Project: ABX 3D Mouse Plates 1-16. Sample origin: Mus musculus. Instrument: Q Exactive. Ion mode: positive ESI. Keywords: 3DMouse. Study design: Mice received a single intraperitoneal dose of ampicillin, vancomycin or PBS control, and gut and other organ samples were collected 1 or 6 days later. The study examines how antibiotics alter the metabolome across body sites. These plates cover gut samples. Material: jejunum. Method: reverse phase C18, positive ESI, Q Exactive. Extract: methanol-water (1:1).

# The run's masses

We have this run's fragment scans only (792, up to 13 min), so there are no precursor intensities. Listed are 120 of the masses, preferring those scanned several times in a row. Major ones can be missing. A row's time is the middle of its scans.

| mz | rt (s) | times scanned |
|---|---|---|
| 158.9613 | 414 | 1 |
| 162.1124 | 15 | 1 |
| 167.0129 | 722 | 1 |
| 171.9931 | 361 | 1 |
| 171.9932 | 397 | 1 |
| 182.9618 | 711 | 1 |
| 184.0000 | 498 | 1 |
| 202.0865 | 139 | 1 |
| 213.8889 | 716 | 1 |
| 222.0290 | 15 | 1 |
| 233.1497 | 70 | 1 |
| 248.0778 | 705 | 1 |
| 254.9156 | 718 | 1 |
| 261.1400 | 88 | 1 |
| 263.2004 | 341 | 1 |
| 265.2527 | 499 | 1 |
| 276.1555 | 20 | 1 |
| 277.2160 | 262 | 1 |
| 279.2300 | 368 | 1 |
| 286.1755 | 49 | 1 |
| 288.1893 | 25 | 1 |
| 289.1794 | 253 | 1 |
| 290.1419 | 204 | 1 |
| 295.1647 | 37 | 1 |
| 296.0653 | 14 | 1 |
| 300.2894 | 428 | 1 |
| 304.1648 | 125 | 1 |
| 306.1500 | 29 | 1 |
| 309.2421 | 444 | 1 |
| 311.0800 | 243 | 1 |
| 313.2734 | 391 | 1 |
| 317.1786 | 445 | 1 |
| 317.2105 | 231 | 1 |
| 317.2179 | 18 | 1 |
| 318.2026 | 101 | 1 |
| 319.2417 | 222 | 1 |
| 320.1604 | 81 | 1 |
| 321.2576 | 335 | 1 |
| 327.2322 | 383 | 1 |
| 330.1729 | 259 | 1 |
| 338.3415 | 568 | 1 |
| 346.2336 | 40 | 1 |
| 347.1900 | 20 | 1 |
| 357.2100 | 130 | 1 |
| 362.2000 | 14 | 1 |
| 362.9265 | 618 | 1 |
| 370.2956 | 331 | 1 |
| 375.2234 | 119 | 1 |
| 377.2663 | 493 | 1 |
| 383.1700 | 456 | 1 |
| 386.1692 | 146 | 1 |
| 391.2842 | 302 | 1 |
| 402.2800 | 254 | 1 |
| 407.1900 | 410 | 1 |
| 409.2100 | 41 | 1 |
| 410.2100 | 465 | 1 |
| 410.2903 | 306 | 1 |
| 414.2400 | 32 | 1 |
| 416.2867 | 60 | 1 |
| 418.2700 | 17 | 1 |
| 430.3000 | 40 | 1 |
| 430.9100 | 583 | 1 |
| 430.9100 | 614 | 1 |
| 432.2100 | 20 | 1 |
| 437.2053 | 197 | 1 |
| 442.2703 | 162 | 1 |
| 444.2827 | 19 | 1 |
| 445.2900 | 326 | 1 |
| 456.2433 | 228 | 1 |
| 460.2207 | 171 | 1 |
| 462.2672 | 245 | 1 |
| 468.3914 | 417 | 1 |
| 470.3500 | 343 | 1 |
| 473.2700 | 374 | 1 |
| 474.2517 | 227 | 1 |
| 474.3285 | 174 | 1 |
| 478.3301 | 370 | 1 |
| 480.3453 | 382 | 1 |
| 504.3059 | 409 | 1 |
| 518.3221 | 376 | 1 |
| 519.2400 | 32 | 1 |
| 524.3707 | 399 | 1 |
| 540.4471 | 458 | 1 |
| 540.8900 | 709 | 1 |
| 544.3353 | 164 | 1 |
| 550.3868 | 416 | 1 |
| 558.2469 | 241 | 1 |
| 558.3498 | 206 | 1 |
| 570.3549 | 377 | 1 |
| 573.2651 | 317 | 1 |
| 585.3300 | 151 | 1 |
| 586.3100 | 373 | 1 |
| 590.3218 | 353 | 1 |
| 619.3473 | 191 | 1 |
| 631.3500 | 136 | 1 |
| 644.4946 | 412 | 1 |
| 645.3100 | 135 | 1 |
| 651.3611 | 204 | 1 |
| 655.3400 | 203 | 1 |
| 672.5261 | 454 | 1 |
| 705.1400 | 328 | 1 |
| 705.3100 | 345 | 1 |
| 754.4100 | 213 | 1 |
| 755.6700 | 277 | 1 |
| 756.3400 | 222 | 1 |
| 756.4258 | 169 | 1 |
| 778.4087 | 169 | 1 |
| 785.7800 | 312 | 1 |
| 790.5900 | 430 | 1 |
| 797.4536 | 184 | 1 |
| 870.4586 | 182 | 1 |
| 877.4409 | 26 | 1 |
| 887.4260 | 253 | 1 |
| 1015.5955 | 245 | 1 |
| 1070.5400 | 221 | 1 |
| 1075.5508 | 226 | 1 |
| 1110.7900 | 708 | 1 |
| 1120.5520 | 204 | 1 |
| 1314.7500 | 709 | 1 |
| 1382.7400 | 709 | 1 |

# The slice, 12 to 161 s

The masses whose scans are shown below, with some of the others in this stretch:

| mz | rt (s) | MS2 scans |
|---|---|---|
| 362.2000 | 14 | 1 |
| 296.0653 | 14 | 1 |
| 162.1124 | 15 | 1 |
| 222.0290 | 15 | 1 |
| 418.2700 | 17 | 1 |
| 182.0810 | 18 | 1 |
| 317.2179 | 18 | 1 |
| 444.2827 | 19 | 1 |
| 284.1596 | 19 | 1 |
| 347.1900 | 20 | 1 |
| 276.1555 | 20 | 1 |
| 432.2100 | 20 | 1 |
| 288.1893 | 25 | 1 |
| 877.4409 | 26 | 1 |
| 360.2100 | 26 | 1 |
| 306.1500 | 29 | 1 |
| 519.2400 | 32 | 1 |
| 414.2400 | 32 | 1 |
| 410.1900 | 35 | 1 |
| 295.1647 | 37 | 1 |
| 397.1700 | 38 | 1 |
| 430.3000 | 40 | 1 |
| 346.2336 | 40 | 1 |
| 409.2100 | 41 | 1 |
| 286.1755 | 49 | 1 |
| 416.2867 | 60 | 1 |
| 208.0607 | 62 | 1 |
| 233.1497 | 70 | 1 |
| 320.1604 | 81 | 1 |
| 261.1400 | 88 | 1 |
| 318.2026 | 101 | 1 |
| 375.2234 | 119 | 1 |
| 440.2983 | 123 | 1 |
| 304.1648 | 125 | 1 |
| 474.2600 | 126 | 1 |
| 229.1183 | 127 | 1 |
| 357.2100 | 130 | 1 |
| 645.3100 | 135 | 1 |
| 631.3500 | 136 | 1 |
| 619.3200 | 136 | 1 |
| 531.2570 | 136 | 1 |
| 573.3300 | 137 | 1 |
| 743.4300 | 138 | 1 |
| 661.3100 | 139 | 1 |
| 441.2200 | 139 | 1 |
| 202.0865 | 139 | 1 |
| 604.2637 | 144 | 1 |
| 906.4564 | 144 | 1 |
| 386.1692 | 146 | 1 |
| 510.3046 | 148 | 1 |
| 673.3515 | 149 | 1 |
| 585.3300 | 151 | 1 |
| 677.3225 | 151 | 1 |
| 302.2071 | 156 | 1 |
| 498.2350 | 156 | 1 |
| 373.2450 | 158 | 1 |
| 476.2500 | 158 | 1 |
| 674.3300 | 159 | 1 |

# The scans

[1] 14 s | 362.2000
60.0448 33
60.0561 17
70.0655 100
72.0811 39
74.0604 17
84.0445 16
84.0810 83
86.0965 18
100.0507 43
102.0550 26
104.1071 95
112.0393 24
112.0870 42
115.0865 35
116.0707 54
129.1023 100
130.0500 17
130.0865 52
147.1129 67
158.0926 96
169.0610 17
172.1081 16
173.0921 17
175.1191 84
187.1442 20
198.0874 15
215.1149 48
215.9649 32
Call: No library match. No confident formula. Low-mass fragments fit 158.0926 C6H12N3O2+, 147.1129 C6H15N2O2+, 130.0865 C6H12NO2+, 130.0500 C5H8NO3+, 129.1023 C6H13N2O+, 116.0707 C5H10NO2+, 115.0865 C5H11N2O+, 112.0870 C5H10N3+, 112.0393 C5H6NO2+, 104.1071 C5H14NO+, 102.0550 C4H8NO2+, 100.0507 C3H6N3O+, 86.0965 C5H12N+, 84.0810 C5H10N+, 84.0445 C4H6NO+, 74.0604 C3H8NO+, 72.0811 C4H10N+, 70.0655 C4H8N+, 60.0448 C2H6NO+. Often a marker: 104.1071 (choline), 86.0965 (leucine or isoleucine immonium), 84.0810 (lysine or pipecolate immonium); isomers are possible.

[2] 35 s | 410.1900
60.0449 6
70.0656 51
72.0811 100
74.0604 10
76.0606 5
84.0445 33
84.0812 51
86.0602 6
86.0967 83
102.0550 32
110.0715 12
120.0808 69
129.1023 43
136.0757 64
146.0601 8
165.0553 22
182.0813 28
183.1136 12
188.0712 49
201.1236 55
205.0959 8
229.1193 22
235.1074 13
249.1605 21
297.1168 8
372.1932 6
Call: [M+H]+ of C19H27N3O7; a weak lead is Ile-Asp-Tyr, CCC(C)C(N)C(=O)NC(CC(=O)O)C(=O)NC(Cc1ccc(O)cc1)C(=O)O or something close to it.
Ranked candidates for C19H27N3O7 [M+H]+:
- 19% Ile-Asp-Tyr, CCC(C)C(N)C(=O)NC(CC(=O)O)C(=O)NC(Cc1ccc(O)cc1)C(=O)O
- 8% Leu-Asp-Tyr, CC(C)CC(N)C(=O)NC(CC(=O)O)C(=O)NC(Cc1ccc(O)cc1)C(=O)O
- 73% other
Assigned peaks:
- 249.1605 C14H21N2O2+
- 235.1074 C12H15N2O3+
- 229.1193 C10H17N2O4+
- 201.1236 C9H17N2O3+
- 188.0712 C11H10NO2+
- 183.1136 C9H15N2O2+
- 182.0813 C9H12NO3+
- 165.0553 C9H9O3+
- 146.0601 C9H8NO+
- 136.0757 C8H10NO+
- 129.1023 C6H13N2O+
- 120.0808 C8H10N+
- 110.0715 C5H8N3+
- 102.0550 C4H8NO2+
- 86.0967 C5H12N+
- 86.0602 C4H8NO+
- 84.0812 C5H10N+
- 84.0445 C4H6NO+
- 74.0604 C3H8NO+
- 72.0811 C4H10N+
- 70.0656 C4H8N+
- 60.0449 C2H6NO+

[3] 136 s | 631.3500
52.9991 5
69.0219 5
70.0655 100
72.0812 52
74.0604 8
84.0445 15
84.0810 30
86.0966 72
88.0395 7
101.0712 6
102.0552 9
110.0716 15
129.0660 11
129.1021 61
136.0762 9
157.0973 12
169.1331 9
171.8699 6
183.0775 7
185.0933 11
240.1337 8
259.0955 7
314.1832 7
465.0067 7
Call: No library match. No confident formula. Low-mass fragments fit 157.0973 C7H13N2O2+, 136.0762 C8H10NO+, 129.0660 C5H9N2O2+, 110.0716 C5H8N3+, 102.0552 C4H8NO2+, 101.0712 C4H9N2O+, 88.0395 C3H6NO2+, 86.0966 C5H12N+, 84.0810 C5H10N+, 84.0445 C4H6NO+, 74.0604 C3H8NO+, 72.0812 C4H10N+, 70.0655 C4H8N+. Often a marker: 110.0716 (histidine immonium), 86.0966 (leucine or isoleucine immonium), 84.0810 (lysine or pipecolate immonium); isomers are possible.

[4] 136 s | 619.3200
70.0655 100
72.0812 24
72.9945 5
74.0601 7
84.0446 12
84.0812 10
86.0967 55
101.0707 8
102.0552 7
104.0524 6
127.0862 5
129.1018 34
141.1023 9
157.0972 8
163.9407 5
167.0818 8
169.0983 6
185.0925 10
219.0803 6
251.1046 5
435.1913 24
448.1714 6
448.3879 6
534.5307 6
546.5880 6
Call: Ion formula probably C25H47N8O8S+. A better scan would help confirm this.
Assigned peaks:
- 435.1913 C17H31N4O7S+
- 157.0972 C7H13N2O2+
- 141.1023 C7H13N2O+
- 129.1018 C6H13N2O+
- 127.0862 C6H11N2O+
- 104.0524 C4H10NS+
- 102.0552 C4H8NO2+
- 101.0707 C4H9N2O+
- 86.0967 C5H12N+
- 84.0812 C5H10N+
- 84.0446 C4H6NO+
- 74.0601 C3H8NO+
- 72.0812 C4H10N+
- 70.0655 C4H8N+

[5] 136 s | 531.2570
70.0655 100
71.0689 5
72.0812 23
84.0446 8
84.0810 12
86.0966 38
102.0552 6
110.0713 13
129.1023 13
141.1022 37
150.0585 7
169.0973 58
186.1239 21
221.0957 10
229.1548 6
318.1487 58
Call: Ion formula probably C22H39N6O7S+.
Ranked candidates for C22H38N6O7S [M+H]+:
- 17% CSCCC(NC(=O)C(C)NC(=O)C1CCCN1C(=O)C(NC(=O)C(N)CC(N)=O)C(C)C)C(=O)O (in silico)
- 83% other
Assigned peaks:
- 229.1548 C11H21N2O3+
- 186.1239 C8H16N3O2+
- 169.0973 C8H13N2O2+
- 150.0585 C5H12NO2S+
- 141.1022 C7H13N2O+
- 129.1023 C6H13N2O+
- 110.0713 C5H8N3+
- 102.0552 C4H8NO2+
- 86.0966 C5H12N+
- 84.0810 C5H10N+
- 84.0446 C4H6NO+
- 72.0812 C4H10N+
- 70.0655 C4H8N+

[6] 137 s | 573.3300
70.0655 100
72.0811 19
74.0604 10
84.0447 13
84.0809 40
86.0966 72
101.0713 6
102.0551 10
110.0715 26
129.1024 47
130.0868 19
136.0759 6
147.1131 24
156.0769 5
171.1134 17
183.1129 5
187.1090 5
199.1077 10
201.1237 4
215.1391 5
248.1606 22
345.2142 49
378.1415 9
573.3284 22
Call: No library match. No confident formula. Low-mass fragments fit 171.1134 C8H15N2O2+, 147.1131 C6H15N2O2+, 136.0759 C8H10NO+, 130.0868 C6H12NO2+, 129.1024 C6H13N2O+, 110.0715 C5H8N3+, 102.0551 C4H8NO2+, 101.0713 C4H9N2O+, 86.0966 C5H12N+, 84.0809 C5H10N+, 84.0447 C4H6NO+, 74.0604 C3H8NO+, 72.0811 C4H10N+, 70.0655 C4H8N+. Often a marker: 110.0715 (histidine immonium), 86.0966 (leucine or isoleucine immonium), 84.0809 (lysine or pipecolate immonium); isomers are possible.

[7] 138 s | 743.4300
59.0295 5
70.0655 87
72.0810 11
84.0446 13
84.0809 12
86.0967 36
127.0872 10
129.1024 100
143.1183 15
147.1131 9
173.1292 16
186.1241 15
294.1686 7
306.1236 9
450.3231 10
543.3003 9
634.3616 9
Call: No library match. No confident formula. Low-mass fragments fit 147.1131 C6H15N2O2+, 143.1183 C7H15N2O+, 129.1024 C6H13N2O+, 127.0872 C6H11N2O+, 86.0967 C5H12N+, 84.0809 C5H10N+, 84.0446 C4H6NO+, 72.0810 C4H10N+, 70.0655 C4H8N+. Often a marker: 86.0967 (leucine or isoleucine immonium), 70.0655 (proline immonium); isomers are possible.

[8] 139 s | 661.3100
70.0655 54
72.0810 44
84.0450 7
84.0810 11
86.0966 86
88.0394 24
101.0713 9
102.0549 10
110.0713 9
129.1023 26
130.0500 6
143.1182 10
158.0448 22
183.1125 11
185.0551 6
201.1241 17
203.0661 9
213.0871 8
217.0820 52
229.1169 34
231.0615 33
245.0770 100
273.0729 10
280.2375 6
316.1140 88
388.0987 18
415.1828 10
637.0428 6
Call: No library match. No confident formula. Low-mass fragments fit 143.1182 C7H15N2O+, 130.0500 C5H8NO3+, 129.1023 C6H13N2O+, 110.0713 C5H8N3+, 102.0549 C4H8NO2+, 101.0713 C4H9N2O+, 88.0394 C3H6NO2+, 86.0966 C5H12N+, 84.0810 C5H10N+, 84.0450 C4H6NO+, 72.0810 C4H10N+, 70.0655 C4H8N+. Often a marker: 86.0966 (leucine or isoleucine immonium), 70.0655 (proline immonium); isomers are possible.

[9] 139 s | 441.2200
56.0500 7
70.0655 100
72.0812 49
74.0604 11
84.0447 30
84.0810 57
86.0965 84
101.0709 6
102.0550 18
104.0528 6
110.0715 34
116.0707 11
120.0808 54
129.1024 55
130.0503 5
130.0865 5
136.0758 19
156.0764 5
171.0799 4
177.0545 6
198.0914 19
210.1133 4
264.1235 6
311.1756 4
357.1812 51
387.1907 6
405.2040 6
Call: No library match. Candidate ion formulas, none certain: C25H33N2O3S+, score 0.33. Low-mass fragments fit 156.0764 C6H10N3O2+, 136.0758 C8H10NO+, 129.1024 C6H13N2O+, 120.0808 C8H10N+, 116.0707 C5H10NO2+, 110.0715 C5H8N3+, 102.0550 C4H8NO2+, 101.0709 C4H9N2O+, 86.0965 C5H12N+, 84.0810 C5H10N+, 84.0447 C4H6NO+, 74.0604 C3H8NO+, 72.0812 C4H10N+, 70.0655 C4H8N+, 56.0500 C3H6N+. Often a marker: 136.0758 (tyrosine immonium), 120.0808 (phenylalanine immonium), 110.0715 (histidine immonium); isomers are possible.

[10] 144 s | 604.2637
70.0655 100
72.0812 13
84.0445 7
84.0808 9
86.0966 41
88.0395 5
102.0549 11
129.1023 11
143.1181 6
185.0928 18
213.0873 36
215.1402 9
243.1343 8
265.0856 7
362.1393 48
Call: Likely formula C25H41N5O10S ([M+H]+, ion C25H42N5O10S+).
Assigned peaks:
- 243.1343 C11H19N2O4+
- 215.1402 C10H19N2O3+
- 213.0873 C9H13N2O4+
- 185.0928 C8H13N2O3+
- 143.1181 C7H15N2O+
- 129.1023 C6H13N2O+
- 102.0549 C4H8NO2+
- 88.0395 C3H6NO2+
- 86.0966 C5H12N+
- 84.0808 C5H10N+
- 84.0445 C4H6NO+
- 72.0812 C4H10N+
- 70.0655 C4H8N+

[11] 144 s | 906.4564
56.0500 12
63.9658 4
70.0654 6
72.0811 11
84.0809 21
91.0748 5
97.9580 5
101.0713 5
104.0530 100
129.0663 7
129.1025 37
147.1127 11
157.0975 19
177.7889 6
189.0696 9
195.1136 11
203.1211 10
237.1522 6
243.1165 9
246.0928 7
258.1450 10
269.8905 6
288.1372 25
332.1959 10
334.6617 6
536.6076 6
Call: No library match. No confident formula. Low-mass fragments fit 157.0975 C7H13N2O2+, 147.1127 C6H15N2O2+, 129.1025 C6H13N2O+, 129.0663 C5H9N2O2+, 101.0713 C4H9N2O+, 84.0809 C5H10N+, 72.0811 C4H10N+, 70.0654 C4H8N+, 56.0500 C3H6N+. Often a marker: 84.0809 (lysine or pipecolate immonium); isomers are possible.

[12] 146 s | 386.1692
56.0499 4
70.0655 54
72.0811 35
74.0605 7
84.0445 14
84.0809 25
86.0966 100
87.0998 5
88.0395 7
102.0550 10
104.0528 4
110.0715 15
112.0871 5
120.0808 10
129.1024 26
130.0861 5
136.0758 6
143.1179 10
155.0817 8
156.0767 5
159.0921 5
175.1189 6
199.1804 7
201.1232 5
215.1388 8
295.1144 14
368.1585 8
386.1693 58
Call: Ion formula probably C20H24N3O5+. This ion alone may not settle the call.
Assigned peaks:
- 386.1693 precursor
- 215.1388 C10H19N2O3+
- 201.1232 C9H17N2O3+
- 159.0921 C10H11N2+
- 156.0767 C6H10N3O2+
- 155.0817 C7H11N2O2+
- 143.1179 C7H15N2O+
- 136.0758 C8H10NO+
- 130.0861 C6H12NO2+
- 129.1024 C6H13N2O+
- 120.0808 C8H10N+
- 112.0871 C5H10N3+
- 110.0715 C5H8N3+
- 102.0550 C4H8NO2+
- 88.0395 C3H6NO2+
- 86.0966 C5H12N+
- 84.0809 C5H10N+
- 84.0445 C4H6NO+
- 74.0605 C3H8NO+
- 72.0811 C4H10N+
- 70.0655 C4H8N+
- 56.0499 C3H6N+

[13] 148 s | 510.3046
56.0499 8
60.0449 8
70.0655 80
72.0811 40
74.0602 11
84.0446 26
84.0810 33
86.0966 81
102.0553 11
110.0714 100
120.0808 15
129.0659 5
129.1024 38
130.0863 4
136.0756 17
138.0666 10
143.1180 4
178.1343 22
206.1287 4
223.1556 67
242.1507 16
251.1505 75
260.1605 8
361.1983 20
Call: Likely formula C23H39N7O6 ([M+H]+, ion C23H40N7O6+).
Assigned peaks:
- 361.1983 C17H25N6O3+
- 260.1605 C11H22N3O4+
- 251.1505 C12H19N4O2+
- 242.1507 C11H20N3O3+
- 223.1556 C11H19N4O+
- 206.1287 C11H16N3O+
- 178.1343 C10H16N3+
- 143.1180 C7H15N2O+
- 138.0666 C6H8N3O+
- 136.0756 C8H10NO+
- 130.0863 C6H12NO2+
- 129.1024 C6H13N2O+
- 129.0659 C5H9N2O2+
- 120.0808 C8H10N+
- 110.0714 C5H8N3+
- 102.0553 C4H8NO2+
- 86.0966 C5H12N+
- 84.0810 C5H10N+
- 84.0446 C4H6NO+
- 74.0602 C3H8NO+
- 72.0811 C4H10N+
- 70.0655 C4H8N+
- 60.0449 C2H6NO+
- 56.0499 C3H6N+

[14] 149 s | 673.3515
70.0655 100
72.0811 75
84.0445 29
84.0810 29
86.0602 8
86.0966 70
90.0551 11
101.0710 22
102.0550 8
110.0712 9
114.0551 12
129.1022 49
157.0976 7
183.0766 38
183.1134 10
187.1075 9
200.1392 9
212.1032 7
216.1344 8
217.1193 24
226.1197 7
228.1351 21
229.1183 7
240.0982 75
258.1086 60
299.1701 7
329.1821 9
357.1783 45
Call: Likely formula C28H48N8O11 ([M+H]+, ion C28H49N8O11+).
Assigned peaks:
- 299.1701 C12H27O8+
- 258.1086 C10H16N3O5+
- 240.0982 C10H14N3O4+
- 229.1183 C10H17N2O4+
- 228.1351 C10H18N3O3+
- 226.1197 C10H16N3O3+
- 216.1344 C9H18N3O3+
- 212.1032 C9H14N3O3+
- 200.1392 C9H18N3O2+
- 187.1075 C8H15N2O3+
- 183.1134 C9H15N2O2+
- 183.0766 C8H11N2O3+
- 157.0976 C7H13N2O2+
- 129.1022 C6H13N2O+
- 114.0551 C5H8NO2+
- 110.0712 C5H8N3+
- 102.0550 C4H8NO2+
- 101.0710 C4H9N2O+
- 90.0551 C3H8NO2+
- 86.0966 C5H12N+
- 86.0602 C4H8NO+
- 84.0810 C5H10N+
- 84.0445 C4H6NO+
- 72.0811 C4H10N+
- 70.0655 C4H8N+

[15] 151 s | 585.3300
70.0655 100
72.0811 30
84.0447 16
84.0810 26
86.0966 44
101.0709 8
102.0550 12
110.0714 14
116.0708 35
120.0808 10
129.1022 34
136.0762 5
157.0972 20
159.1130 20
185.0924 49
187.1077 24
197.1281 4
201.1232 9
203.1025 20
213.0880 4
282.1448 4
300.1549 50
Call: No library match. No confident formula. Low-mass fragments fit 159.1130 C7H15N2O2+, 157.0972 C7H13N2O2+, 136.0762 C8H10NO+, 129.1022 C6H13N2O+, 120.0808 C8H10N+, 116.0708 C5H10NO2+, 110.0714 C5H8N3+, 102.0550 C4H8NO2+, 101.0709 C4H9N2O+, 86.0966 C5H12N+, 84.0810 C5H10N+, 84.0447 C4H6NO+, 72.0811 C4H10N+, 70.0655 C4H8N+. Often a marker: 86.0966 (leucine or isoleucine immonium), 84.0810 (lysine or pipecolate immonium), 84.0447 (glutamate or glutamine fragment); isomers are possible.

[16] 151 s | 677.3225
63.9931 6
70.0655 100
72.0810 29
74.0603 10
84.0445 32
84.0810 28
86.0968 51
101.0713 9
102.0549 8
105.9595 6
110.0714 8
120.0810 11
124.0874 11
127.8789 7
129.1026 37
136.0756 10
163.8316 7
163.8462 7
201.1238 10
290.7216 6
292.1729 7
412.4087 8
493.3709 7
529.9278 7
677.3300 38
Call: Ion formula probably C30H45N8O10+. This ion alone may not settle the call.
Assigned peaks:
- 677.3300 precursor
- 292.1729 C9H22N7O4+
- 201.1238 C9H17N2O3+
- 136.0756 C8H10NO+
- 129.1026 C6H13N2O+
- 124.0874 C6H10N3+
- 120.0810 C8H10N+
- 110.0714 C5H8N3+
- 102.0549 C4H8NO2+
- 101.0713 C4H9N2O+
- 86.0968 C5H12N+
- 84.0810 C5H10N+
- 84.0445 C4H6NO+
- 74.0603 C3H8NO+
- 72.0810 C4H10N+
- 70.0655 C4H8N+

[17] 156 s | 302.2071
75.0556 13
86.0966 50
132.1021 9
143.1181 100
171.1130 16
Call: Likely formula C14H27N3O4 ([M+H]+, ion C14H28N3O4+).
Ranked candidates for C14H27N3O4 [M+H]+:
- 17% Gly-Ile-Ile, CCC(C)C(NC(=O)C(NC(=O)CN)C(C)CC)C(=O)O
- 5% Gly-Leu-Ile, CCC(C)C(NC(=O)C(CC(C)C)NC(=O)CN)C(=O)O
- 4% Gly-Ile-Leu, CCC(C)C(NC(=O)CN)C(=O)NC(CC(C)C)C(=O)O
- 74% other
Assigned peaks:
- 171.1130 C8H15N2O2+
- 143.1181 C7H15N2O+
- 132.1021 C6H14NO2+
- 86.0966 C5H12N+
- 75.0556 C2H7N2O+

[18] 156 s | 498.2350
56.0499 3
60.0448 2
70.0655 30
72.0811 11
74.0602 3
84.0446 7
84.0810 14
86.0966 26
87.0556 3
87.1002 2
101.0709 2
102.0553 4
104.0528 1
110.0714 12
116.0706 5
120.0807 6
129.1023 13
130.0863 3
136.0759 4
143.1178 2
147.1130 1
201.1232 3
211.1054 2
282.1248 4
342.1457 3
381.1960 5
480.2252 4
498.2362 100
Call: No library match. Candidate ion formulas, none certain: C25H32N5O6+, score 0.27. Neutral losses: H2O to 480.2252. Low-mass fragments fit 136.0759 C8H10NO+, 130.0863 C6H12NO2+, 129.1023 C6H13N2O+, 120.0807 C8H10N+, 116.0706 C5H10NO2+, 110.0714 C5H8N3+, 102.0553 C4H8NO2+, 101.0709 C4H9N2O+, 87.0556 C3H7N2O+, 86.0966 C5H12N+, 84.0810 C5H10N+, 84.0446 C4H6NO+, 74.0602 C3H8NO+, 72.0811 C4H10N+, 70.0655 C4H8N+, 60.0448 C2H6NO+, 56.0499 C3H6N+. Often a marker: 120.0807 (phenylalanine immonium), 110.0714 (histidine immonium), 86.0966 (leucine or isoleucine immonium); isomers are possible.

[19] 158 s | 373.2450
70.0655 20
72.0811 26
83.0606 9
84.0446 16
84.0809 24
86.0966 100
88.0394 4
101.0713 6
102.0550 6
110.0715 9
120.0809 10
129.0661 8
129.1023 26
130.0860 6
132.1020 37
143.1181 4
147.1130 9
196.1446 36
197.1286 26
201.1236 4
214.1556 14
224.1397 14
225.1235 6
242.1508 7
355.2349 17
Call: Likely formula C17H32N4O5 ([M+H]+, ion C17H33N4O5+).
Ranked candidates for C17H32N4O5 [M+H]+:
- 8% Gln-Ile-Leu, CCC(C)C(NC(=O)C(N)CCC(N)=O)C(=O)NC(CC(C)C)C(=O)O
- 5% Gln-Leu-Ile, CCC(C)C(NC(=O)C(CC(C)C)NC(=O)C(N)CCC(N)=O)C(=O)O
- 5% Gln-Leu-Leu, CC(C)CC(NC(=O)C(CC(C)C)NC(=O)C(N)CCC(N)=O)C(=O)O
- 82% other
Assigned peaks:
- 355.2349 C17H31N4O4+ loss of H2O
- 242.1508 C11H20N3O3+
- 225.1235 C11H17N2O3+
- 224.1397 C11H18N3O2+
- 214.1556 C10H20N3O2+
- 201.1236 C9H17N2O3+
- 197.1286 C10H17N2O2+
- 196.1446 C10H18N3O+
- 147.1130 C6H15N2O2+
- 143.1181 C7H15N2O+
- 132.1020 C6H14NO2+
- 130.0860 C6H12NO2+
- 129.1023 C6H13N2O+
- 129.0661 C5H9N2O2+
- 120.0809 C8H10N+
- 110.0715 C5H8N3+
- 102.0550 C4H8NO2+
- 101.0713 C4H9N2O+
- 88.0394 C3H6NO2+
- 86.0966 C5H12N+
- 84.0809 C5H10N+
- 84.0446 C4H6NO+
- 83.0606 C4H7N2+
- 72.0811 C4H10N+
- 70.0655 C4H8N+

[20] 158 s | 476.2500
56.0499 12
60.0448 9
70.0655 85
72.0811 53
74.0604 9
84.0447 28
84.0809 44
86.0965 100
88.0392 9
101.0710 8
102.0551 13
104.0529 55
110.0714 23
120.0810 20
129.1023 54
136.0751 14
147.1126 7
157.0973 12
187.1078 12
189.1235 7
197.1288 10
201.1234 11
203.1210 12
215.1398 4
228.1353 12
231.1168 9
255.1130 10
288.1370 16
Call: Ion formula probably C23H34N5O6+. This ion alone may not settle the call.
Assigned peaks:
- 288.1370 C17H20O4+•
- 255.1130 C15H15N2O2+
- 231.1168 C18H15+
- 228.1353 C10H18N3O3+
- 215.1398 C10H19N2O3+
- 201.1234 C9H17N2O3+
- 197.1288 C10H17N2O2+
- 189.1235 C8H17N2O3+
- 187.1078 C8H15N2O3+
- 157.0973 C7H13N2O2+
- 147.1126 C6H15N2O2+
- 136.0751 C8H10NO+
- 129.1023 C6H13N2O+
- 120.0810 C8H10N+
- 110.0714 C5H8N3+
- 102.0551 C4H8NO2+
- 101.0710 C4H9N2O+
- 88.0392 C3H6NO2+
- 86.0965 C5H12N+
- 84.0809 C5H10N+
- 84.0447 C4H6NO+
- 74.0604 C3H8NO+
- 72.0811 C4H10N+
- 70.0655 C4H8N+
- 60.0448 C2H6NO+
- 56.0499 C3H6N+

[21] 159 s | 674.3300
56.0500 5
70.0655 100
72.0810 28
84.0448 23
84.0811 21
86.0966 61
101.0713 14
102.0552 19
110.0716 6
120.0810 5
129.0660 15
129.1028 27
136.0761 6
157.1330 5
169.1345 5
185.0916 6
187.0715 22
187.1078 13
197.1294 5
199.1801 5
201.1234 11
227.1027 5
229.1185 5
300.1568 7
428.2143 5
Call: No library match. No confident formula. Low-mass fragments fit 136.0761 C8H10NO+, 129.1028 C6H13N2O+, 129.0660 C5H9N2O2+, 110.0716 C5H8N3+, 102.0552 C4H8NO2+, 101.0713 C4H9N2O+, 86.0966 C5H12N+, 84.0811 C5H10N+, 84.0448 C4H6NO+, 72.0810 C4H10N+, 70.0655 C4H8N+, 56.0500 C3H6N+. Often a marker: 86.0966 (leucine or isoleucine immonium), 84.0811 (lysine or pipecolate immonium), 84.0448 (glutamate or glutamine fragment); isomers are possible.

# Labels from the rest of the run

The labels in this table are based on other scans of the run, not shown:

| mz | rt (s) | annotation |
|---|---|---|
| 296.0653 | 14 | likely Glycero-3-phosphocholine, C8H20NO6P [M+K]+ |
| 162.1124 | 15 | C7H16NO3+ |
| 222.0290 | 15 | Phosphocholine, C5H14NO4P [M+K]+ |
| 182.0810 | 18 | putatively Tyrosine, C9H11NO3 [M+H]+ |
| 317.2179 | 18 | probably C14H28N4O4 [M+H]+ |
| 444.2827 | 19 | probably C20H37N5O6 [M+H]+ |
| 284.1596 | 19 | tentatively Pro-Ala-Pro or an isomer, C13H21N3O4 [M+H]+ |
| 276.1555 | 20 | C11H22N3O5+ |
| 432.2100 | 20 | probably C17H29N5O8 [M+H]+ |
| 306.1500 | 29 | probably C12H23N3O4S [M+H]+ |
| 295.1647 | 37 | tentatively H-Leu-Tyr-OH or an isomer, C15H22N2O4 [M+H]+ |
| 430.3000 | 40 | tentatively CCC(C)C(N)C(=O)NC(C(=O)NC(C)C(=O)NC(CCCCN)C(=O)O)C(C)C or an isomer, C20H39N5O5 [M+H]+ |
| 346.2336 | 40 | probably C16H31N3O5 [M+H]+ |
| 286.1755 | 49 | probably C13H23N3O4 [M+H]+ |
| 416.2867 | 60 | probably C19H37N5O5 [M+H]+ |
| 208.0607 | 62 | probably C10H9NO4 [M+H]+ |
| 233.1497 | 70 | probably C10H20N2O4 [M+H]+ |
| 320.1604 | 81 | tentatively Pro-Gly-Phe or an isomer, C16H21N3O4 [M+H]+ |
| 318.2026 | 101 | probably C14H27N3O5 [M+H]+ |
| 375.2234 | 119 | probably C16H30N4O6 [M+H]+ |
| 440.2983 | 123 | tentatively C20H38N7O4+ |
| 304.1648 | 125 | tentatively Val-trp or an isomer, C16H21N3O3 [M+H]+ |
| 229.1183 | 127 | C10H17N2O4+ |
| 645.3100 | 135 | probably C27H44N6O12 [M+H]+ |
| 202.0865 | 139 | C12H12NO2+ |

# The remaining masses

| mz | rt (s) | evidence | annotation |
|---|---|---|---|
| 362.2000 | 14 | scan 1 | not assigned |
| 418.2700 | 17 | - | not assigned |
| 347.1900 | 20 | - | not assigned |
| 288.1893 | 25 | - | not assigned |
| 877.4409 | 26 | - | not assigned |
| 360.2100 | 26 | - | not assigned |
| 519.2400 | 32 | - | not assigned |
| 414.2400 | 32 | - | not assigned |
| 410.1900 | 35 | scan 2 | tentatively Ile-Asp-Tyr or an isomer, C19H27N3O7 [M+H]+ |
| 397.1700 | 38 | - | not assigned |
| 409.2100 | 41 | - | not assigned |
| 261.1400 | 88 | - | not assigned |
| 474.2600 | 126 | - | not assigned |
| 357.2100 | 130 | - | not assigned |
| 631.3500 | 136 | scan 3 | not assigned |
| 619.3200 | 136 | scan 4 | tentatively C25H47N8O8S+ |
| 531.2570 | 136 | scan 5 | tentatively C22H39N6O7S+ |
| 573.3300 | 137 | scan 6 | not assigned |
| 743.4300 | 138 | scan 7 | not assigned |
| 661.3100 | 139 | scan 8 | not assigned |
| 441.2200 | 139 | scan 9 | not assigned |
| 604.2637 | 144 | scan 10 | probably C25H41N5O10S [M+H]+ |
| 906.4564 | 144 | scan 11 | not assigned |
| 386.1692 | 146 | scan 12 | tentatively C20H24N3O5+ |
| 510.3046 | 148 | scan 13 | probably C23H39N7O6 [M+H]+ |
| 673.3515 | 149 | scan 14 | probably C28H48N8O11 [M+H]+ |
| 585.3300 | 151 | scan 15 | not assigned |
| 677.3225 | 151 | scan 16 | tentatively C30H45N8O10+ |
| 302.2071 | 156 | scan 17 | probably C14H27N3O4 [M+H]+ |
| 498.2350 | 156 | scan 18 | not assigned |
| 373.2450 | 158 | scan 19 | probably C17H32N4O5 [M+H]+ |
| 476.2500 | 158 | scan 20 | tentatively C23H34N5O6+ |
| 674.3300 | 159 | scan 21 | not assigned |